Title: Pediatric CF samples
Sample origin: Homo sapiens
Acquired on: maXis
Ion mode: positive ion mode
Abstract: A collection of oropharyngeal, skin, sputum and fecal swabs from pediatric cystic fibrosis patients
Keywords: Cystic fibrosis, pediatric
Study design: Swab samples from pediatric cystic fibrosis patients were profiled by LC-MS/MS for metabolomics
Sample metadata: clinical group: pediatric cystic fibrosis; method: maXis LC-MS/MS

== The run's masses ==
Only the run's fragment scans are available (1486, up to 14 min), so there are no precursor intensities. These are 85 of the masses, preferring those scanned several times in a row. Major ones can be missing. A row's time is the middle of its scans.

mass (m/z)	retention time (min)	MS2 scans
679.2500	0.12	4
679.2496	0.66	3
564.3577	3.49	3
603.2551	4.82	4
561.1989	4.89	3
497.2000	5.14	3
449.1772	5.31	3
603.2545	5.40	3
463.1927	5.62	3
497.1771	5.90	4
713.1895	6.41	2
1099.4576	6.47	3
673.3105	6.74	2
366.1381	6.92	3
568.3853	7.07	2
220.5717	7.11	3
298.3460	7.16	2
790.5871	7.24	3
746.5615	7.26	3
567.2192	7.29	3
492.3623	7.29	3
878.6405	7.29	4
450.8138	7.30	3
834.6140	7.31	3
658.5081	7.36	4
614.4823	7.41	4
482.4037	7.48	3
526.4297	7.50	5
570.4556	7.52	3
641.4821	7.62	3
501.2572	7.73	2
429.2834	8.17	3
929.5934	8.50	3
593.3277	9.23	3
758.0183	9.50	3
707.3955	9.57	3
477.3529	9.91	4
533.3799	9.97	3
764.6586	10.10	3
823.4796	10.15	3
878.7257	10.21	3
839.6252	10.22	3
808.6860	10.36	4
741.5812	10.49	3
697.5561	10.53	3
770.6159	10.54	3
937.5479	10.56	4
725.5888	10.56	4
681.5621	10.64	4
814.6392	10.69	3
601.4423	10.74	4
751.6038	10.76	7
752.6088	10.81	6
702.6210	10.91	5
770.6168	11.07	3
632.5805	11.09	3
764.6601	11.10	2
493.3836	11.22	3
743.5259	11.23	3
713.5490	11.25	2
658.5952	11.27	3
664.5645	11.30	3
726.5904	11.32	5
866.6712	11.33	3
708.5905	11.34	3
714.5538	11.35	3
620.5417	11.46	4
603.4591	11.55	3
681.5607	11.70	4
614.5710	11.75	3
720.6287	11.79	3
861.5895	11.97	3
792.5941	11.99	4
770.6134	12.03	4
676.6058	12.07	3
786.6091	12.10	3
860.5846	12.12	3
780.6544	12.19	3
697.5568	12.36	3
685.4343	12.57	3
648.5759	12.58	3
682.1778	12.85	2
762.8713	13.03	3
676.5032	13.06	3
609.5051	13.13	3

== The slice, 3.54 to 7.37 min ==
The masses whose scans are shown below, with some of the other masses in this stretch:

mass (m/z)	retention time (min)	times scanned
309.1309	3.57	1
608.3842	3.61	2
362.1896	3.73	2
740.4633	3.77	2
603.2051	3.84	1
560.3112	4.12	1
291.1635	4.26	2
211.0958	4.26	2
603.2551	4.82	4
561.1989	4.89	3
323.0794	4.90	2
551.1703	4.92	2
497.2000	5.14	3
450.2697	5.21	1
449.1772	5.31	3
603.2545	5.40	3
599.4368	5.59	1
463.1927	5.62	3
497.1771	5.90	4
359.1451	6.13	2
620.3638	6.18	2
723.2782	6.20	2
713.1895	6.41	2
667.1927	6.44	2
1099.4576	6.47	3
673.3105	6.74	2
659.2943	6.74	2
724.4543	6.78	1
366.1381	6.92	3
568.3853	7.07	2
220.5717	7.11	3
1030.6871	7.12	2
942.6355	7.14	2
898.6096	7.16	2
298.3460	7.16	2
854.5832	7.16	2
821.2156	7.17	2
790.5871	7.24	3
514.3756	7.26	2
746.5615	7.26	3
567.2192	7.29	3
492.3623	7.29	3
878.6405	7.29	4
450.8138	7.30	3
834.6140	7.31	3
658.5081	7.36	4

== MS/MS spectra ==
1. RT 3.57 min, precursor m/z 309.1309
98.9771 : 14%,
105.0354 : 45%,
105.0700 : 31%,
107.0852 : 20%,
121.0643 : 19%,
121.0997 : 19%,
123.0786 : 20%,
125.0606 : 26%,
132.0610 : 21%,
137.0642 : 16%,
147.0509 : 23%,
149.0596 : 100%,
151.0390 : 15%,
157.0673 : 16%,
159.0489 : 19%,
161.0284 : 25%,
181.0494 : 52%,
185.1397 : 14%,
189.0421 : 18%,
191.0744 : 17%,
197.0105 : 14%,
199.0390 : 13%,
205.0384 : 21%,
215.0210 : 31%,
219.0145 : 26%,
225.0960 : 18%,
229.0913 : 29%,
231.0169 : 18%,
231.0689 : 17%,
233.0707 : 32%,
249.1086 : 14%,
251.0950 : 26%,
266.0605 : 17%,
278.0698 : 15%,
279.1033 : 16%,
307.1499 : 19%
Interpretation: Small ions: 107.0852 C8H11+, 105.0700 C8H9+.

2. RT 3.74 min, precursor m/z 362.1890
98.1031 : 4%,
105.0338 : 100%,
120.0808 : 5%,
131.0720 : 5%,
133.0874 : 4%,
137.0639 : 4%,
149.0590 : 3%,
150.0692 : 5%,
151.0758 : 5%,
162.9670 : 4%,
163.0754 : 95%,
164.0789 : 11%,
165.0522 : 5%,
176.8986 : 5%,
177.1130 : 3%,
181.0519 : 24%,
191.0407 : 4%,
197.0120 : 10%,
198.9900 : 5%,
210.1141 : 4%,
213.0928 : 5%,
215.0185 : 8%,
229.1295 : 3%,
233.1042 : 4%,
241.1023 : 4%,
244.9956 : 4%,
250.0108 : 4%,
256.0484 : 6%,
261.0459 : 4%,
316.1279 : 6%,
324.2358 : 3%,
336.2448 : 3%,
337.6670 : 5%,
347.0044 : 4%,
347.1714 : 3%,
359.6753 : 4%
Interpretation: Small ions: 151.0758 C9H11O2+, 120.0808 C8H10N+. Formula candidates: C19H28N3O2S+ 0.11.

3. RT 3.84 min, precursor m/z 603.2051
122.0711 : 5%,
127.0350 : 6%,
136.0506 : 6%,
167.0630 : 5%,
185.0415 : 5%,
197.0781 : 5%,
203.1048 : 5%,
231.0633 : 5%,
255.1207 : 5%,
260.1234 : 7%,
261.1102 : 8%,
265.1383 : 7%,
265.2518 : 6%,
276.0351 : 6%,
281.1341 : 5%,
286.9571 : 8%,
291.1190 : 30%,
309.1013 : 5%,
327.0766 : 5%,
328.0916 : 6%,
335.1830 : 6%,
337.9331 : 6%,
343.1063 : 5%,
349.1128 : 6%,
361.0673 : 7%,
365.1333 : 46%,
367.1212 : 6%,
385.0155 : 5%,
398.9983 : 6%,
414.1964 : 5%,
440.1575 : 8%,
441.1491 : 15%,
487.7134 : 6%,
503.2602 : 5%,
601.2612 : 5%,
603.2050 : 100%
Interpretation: Ion formula probably C28H36NaO13+. A better scan would help confirm this.
Peaks:
603.2050 precursor
441.1491 C22H26NaO8+
385.0155 C16H10NaO10+
365.1333 C20H22NaO5+
349.1128 C14H21O10+
291.1190 C14H20NaO5+
281.1341 C13H22NaO5+
197.0781 C8H14NaO4+
185.0415 C6H10NaO5+
136.0506 C8H8O2+•

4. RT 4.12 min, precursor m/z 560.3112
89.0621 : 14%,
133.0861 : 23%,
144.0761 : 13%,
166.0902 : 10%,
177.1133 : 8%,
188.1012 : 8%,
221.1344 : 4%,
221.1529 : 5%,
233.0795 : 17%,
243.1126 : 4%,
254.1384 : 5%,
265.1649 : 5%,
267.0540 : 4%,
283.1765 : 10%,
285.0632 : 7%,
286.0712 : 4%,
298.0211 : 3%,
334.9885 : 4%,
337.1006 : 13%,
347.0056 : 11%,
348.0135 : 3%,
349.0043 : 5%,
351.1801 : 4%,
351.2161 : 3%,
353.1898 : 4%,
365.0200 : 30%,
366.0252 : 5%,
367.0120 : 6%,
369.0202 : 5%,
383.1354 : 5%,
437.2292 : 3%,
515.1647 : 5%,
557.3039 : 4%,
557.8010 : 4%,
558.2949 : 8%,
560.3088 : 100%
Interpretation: Small ions: 144.0761 C5H10N3O2+, 133.0861 C6H13O3+. Commonly read as 133.0861 (polyethylene glycol unit), though other structures fit.

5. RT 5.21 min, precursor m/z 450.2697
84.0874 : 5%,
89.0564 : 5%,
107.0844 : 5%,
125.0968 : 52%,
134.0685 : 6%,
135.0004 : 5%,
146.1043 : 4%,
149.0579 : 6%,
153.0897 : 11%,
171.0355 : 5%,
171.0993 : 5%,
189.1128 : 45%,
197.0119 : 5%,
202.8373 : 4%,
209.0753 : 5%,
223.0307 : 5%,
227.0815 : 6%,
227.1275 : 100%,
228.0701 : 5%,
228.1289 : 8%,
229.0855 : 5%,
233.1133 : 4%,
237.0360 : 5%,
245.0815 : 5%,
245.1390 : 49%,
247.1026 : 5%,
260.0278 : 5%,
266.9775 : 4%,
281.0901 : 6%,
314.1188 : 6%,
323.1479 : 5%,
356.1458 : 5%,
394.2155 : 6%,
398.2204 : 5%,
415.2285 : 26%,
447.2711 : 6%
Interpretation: Ion formula probably C21H40NO9+.

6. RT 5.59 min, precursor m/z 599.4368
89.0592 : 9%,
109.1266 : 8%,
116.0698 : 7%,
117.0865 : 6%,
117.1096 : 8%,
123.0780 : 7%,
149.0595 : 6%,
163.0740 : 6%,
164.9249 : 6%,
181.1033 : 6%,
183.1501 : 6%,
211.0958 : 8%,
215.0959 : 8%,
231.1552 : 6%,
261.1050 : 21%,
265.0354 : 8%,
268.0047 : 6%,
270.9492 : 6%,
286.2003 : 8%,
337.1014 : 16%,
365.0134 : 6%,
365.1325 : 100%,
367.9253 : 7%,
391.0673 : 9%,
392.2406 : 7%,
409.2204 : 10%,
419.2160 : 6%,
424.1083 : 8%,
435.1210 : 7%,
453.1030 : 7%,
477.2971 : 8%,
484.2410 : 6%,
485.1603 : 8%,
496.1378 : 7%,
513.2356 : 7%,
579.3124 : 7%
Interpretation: Small ions: 116.0698 C5H10NO2+, 89.0592 C4H9O2+.

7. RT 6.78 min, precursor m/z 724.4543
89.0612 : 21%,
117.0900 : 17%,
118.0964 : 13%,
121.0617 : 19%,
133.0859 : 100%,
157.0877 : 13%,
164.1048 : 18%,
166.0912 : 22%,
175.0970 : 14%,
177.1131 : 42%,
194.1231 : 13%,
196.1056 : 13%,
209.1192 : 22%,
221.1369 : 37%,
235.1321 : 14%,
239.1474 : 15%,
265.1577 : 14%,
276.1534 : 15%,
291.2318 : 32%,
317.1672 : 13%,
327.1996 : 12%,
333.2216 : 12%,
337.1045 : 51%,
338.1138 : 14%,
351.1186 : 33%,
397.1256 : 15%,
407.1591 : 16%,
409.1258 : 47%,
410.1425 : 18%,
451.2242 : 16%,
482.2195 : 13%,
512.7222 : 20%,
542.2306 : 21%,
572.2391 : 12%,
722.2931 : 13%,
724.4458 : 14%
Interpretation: Small ions: 133.0859 C6H13O3+, 118.0964 C4H12N3O+. Commonly read as 133.0859 (polyethylene glycol unit), though other structures fit.

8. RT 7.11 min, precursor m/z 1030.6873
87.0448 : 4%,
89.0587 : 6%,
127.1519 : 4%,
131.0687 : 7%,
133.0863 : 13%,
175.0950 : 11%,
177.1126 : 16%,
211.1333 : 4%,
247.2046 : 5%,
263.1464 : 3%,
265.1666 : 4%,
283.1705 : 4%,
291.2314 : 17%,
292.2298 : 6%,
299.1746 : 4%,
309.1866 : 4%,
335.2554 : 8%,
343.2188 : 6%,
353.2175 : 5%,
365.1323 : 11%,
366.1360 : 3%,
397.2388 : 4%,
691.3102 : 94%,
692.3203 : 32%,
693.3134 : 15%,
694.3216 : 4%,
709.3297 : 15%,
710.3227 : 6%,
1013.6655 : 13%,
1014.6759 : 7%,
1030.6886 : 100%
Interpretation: Ion formula probably C51H100NO19+.

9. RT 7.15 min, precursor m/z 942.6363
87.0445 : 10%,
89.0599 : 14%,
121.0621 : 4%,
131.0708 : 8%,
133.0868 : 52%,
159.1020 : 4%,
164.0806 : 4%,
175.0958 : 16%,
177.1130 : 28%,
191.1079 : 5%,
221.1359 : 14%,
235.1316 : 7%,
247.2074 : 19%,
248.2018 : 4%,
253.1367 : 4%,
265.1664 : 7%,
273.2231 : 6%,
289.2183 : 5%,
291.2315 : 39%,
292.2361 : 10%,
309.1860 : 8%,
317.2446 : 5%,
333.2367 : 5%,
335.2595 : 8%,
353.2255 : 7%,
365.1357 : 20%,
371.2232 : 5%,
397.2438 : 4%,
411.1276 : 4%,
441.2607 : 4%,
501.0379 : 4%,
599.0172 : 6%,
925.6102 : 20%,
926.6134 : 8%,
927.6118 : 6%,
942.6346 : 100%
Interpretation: Ion formula probably C47H92NO17+.
Chance of each structure for C47H88O17 [M+NH4]+:
CCCCCCCCCc1ccc(OCCOCCOCCOCCOCCOCCOCCOCCOCCOCCOCCOCCOCCOCCOCCOCCO)cc1 (0.37)
something else (0.63)
Peaks:
942.6346 precursor
925.6102 C47H89O17+
441.2607 C27H37O5+
411.1276 C19H23O10+
397.2438 C18H37O9+
365.1357 C22H21O5+
353.2255 C27H29+
335.2595 C24H33N+•
291.2315 C19H31O2+
265.1664 C15H23NO3+•
235.1316 C14H19O3+
175.0958 C8H15O4+
159.1020 C8H15O3+
131.0708 C6H11O3+
89.0599 C4H9O2+
87.0445 C4H7O2+

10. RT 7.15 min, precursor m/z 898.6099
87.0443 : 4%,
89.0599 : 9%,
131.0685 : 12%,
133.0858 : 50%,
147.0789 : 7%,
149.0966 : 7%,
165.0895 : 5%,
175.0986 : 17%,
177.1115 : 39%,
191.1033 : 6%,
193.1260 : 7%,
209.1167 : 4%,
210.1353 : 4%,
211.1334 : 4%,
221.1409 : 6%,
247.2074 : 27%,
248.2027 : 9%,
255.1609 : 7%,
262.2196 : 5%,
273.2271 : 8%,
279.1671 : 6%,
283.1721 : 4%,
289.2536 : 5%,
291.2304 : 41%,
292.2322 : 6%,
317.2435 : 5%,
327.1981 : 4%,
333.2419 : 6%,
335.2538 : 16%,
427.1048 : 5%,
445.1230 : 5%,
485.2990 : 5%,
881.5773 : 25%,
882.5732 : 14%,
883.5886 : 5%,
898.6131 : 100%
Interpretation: Small ions: 133.0858 C6H13O3+, 89.0599 C4H9O2+, 87.0443 C4H7O2+. Commonly read as 133.0858 (polyethylene glycol unit), 89.0599 (polyethylene glycol unit), though other structures fit.

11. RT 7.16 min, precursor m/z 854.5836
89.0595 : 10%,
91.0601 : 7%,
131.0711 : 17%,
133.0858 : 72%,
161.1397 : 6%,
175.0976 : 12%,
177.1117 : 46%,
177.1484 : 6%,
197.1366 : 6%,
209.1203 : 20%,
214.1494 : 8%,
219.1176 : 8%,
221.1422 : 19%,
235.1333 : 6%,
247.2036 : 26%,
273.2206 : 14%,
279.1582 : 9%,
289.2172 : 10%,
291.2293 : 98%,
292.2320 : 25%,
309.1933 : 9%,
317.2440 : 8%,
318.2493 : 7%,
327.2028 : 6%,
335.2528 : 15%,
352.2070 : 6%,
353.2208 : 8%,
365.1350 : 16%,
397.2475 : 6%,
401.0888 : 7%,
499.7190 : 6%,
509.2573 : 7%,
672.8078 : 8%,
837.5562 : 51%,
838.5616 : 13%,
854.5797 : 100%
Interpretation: Ion formula probably C43H84NO15+. A better scan would help confirm this.
Peaks:
854.5797 precursor
837.5562 C43H81O15+
509.2573 C23H41O12+
279.1582 C16H23O4+
273.2206 C19H29O+
247.2036 C17H27O+
235.1333 C14H19O3+
209.1203 C15H15N+•
177.1484 C9H21O3+
177.1117 C8H17O4+
133.0858 C6H13O3+
89.0595 C4H9O2+

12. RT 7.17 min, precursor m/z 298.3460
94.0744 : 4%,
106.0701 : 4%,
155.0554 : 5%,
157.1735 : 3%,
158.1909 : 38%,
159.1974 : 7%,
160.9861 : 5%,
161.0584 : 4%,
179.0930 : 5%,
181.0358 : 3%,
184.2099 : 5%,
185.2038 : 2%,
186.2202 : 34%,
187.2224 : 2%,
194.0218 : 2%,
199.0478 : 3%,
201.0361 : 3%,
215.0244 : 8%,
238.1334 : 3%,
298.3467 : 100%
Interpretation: Ion formula C20H44N+; adduct and structure open. A better scan would help confirm this.

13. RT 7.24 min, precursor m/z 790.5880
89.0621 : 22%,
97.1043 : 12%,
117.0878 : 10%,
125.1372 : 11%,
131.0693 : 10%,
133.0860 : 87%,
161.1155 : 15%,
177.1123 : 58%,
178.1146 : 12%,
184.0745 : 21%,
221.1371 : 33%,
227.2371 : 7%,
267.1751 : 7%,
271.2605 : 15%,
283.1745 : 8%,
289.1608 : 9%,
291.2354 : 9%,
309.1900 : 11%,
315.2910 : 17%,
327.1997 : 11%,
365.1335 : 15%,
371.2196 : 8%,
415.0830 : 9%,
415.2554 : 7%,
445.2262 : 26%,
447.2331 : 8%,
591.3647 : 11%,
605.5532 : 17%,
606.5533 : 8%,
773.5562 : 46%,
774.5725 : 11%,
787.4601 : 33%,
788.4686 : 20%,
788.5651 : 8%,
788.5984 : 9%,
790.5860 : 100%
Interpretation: Ion formula probably C39H84NO14+.
Peaks:
790.5860 precursor
773.5562 C39H81O14+
371.2196 C23H31O4+
327.1997 C14H31O8+
315.2910 C22H37N+•
309.1900 C14H29O7+
283.1745 C12H27O7+
227.2371 C15H31O+
221.1371 C10H21O5+
177.1123 C8H17O4+
133.0860 C6H13O3+
131.0693 C6H11O3+

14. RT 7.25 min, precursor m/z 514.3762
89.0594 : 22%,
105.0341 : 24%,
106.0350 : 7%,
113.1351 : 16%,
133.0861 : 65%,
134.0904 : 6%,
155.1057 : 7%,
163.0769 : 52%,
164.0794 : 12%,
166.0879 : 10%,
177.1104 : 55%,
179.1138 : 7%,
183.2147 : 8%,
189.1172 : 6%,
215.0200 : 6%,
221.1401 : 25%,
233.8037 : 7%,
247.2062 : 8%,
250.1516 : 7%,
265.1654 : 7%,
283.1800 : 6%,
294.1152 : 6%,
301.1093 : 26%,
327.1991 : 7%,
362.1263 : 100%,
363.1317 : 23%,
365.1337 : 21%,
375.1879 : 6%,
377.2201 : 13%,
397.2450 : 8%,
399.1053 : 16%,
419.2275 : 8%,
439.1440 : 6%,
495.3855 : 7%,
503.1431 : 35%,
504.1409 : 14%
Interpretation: Small ions: 133.0861 C6H13O3+, 89.0594 C4H9O2+. Commonly read as 133.0861 (polyethylene glycol unit), 89.0594 (polyethylene glycol unit), though other structures fit.

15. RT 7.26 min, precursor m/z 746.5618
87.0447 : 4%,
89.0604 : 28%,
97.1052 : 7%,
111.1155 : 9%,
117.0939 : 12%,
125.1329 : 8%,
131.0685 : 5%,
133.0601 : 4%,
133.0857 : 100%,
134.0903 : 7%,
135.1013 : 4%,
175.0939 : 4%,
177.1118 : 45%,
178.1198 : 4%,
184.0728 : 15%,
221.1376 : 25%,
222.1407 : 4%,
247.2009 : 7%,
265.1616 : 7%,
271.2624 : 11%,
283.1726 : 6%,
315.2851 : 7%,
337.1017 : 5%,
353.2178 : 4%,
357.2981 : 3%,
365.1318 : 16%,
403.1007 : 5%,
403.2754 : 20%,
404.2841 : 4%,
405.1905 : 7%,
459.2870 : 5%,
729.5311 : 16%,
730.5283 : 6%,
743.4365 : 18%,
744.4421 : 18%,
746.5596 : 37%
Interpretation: C37H80NO13+; most likely C37H76O13 as [M+NH4]+. No structure assigned. Likely class: Organooxygen compounds.
Chance of each structure for C37H76O13 [M+NH4]+:
CCCCCCCCCCCCCOCCOCCOCCOCCOCCOCCOCCOCCOCCOCCOCCOCCO (0.20)
something else (0.80)
Peaks:
746.5596 precursor
730.5283 C36H76NO13+
729.5311 C37H77O13+
271.2624 C17H35O2+
221.1376 C10H21O5+
177.1118 C8H17O4+
135.1013 C6H15O3+
133.0857 C6H13O3+
125.1329 C9H17+
89.0604 C4H9O2+
87.0447 C4H7O2+

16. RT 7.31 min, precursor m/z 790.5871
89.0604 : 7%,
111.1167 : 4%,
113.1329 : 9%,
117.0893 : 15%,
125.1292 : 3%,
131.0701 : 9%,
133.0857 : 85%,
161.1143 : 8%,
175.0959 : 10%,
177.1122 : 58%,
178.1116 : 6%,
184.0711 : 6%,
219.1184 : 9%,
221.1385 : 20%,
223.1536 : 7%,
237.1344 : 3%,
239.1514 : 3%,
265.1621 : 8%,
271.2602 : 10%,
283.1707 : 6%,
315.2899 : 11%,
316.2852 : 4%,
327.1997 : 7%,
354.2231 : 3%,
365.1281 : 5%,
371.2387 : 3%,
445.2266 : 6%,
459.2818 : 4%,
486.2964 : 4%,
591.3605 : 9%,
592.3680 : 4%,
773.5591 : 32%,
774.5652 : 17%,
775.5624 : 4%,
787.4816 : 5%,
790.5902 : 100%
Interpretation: Ion formula probably C39H84NO14+.
Chance of each structure for C39H80O14 [M+NH4]+:
CCCCCCCCCCCCCOCCOCCOCCOCCOCCOCCOCCOCCOCCOCCOCCOCCOCCO (0.22)
CC(C)CCCCCCCCCCOCCOCCOCCOCCOCCOCCOCCOCCOCCOCCOCCOCCOCCO (0.04)
something else (0.74)
Peaks:
790.5902 precursor
773.5591 C39H81O14+
365.1281 C11H25O13+
327.1997 C14H31O8+
316.2852 C18H38NO3+
315.2899 C19H39O3+
223.1536 C10H23O5+
221.1385 C10H21O5+
177.1122 C8H17O4+
175.0959 C8H15O4+
133.0857 C6H13O3+
131.0701 C6H11O3+
113.1329 C8H17+
111.1167 C8H15+
89.0604 C4H9O2+

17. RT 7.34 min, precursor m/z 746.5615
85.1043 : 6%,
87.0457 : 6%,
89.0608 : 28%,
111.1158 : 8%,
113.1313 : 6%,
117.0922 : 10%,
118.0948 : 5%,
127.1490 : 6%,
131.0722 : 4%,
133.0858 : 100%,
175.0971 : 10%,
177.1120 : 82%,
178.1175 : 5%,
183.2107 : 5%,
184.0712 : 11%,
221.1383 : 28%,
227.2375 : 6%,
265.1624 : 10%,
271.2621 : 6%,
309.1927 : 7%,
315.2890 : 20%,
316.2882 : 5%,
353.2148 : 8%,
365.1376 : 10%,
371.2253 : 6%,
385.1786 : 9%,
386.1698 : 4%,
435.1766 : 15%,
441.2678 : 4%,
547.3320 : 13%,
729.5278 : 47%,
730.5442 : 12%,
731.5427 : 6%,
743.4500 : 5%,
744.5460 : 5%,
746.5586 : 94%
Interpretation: Ion formula probably C37H80NO13+.
Chance of each structure for C37H76O13 [M+NH4]+:
CCCCCCCCCCCCCOCCOCCOCCOCCOCCOCCOCCOCCOCCOCCOCCOCCO (0.28)
CC(C)CCCCCCCCCCOCCOCCOCCOCCOCCOCCOCCOCCOCCOCCOCCOCCO (0.04)
CCCCCCC(CCCCC)COCCOCCOCCOCCOCCOCCOCCOCCOCCOCCOCCOCCO (0.03)
something else (0.65)
Peaks:
746.5586 precursor
547.3320 C24H51O13+
371.2253 C16H35O9+
353.2148 C16H33O8+
315.2890 C19H39O3+
271.2621 C17H35O2+
265.1624 C12H25O6+
227.2375 C15H31O+
221.1383 C10H21O5+
183.2107 C13H27+
177.1120 C8H17O4+
133.0858 C6H13O3+
113.1313 C8H17+
111.1158 C8H15+

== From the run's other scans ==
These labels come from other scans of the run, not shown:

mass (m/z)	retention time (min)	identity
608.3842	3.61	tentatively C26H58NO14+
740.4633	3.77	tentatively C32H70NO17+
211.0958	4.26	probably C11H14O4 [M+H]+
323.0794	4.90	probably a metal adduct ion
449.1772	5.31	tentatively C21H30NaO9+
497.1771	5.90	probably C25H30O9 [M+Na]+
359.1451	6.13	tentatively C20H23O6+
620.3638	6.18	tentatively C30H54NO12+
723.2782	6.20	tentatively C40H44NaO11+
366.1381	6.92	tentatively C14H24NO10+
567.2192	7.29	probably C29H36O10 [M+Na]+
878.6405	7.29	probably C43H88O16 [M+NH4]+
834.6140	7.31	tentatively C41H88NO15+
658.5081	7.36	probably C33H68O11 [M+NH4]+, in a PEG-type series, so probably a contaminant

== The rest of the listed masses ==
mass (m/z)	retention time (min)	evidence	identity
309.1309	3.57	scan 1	no label
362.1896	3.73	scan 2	no label
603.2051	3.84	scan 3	tentatively C28H36NaO13+
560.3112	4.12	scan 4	no label
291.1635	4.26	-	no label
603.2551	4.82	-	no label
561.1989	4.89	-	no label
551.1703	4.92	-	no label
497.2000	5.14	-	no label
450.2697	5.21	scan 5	tentatively C21H40NO9+
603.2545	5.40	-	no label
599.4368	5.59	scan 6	no label
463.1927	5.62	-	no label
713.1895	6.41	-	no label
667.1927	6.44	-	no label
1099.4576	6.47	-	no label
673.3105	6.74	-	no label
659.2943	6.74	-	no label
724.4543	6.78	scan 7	no label
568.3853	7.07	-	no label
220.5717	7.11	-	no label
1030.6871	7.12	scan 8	tentatively C51H100NO19+, in a PEG-type series, so probably a contaminant
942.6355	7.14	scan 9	tentatively C47H92NO17+, in a PEG-type series, so probably a contaminant
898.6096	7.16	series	probably a PEG-type polymer or detergent, in a series with steps of C2H4O
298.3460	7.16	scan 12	probably C20H44N+
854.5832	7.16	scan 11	tentatively C43H84NO15+, in a PEG-type series, so probably a contaminant
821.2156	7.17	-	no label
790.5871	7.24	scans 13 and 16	tentatively C39H84NO14+
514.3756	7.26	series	probably a PEG-type polymer or detergent, in a series with steps of C2H4O
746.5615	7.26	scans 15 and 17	probably C37H76O13 [M+NH4]+
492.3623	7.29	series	probably a PEG-type polymer or detergent, in a series with steps of C2H4O
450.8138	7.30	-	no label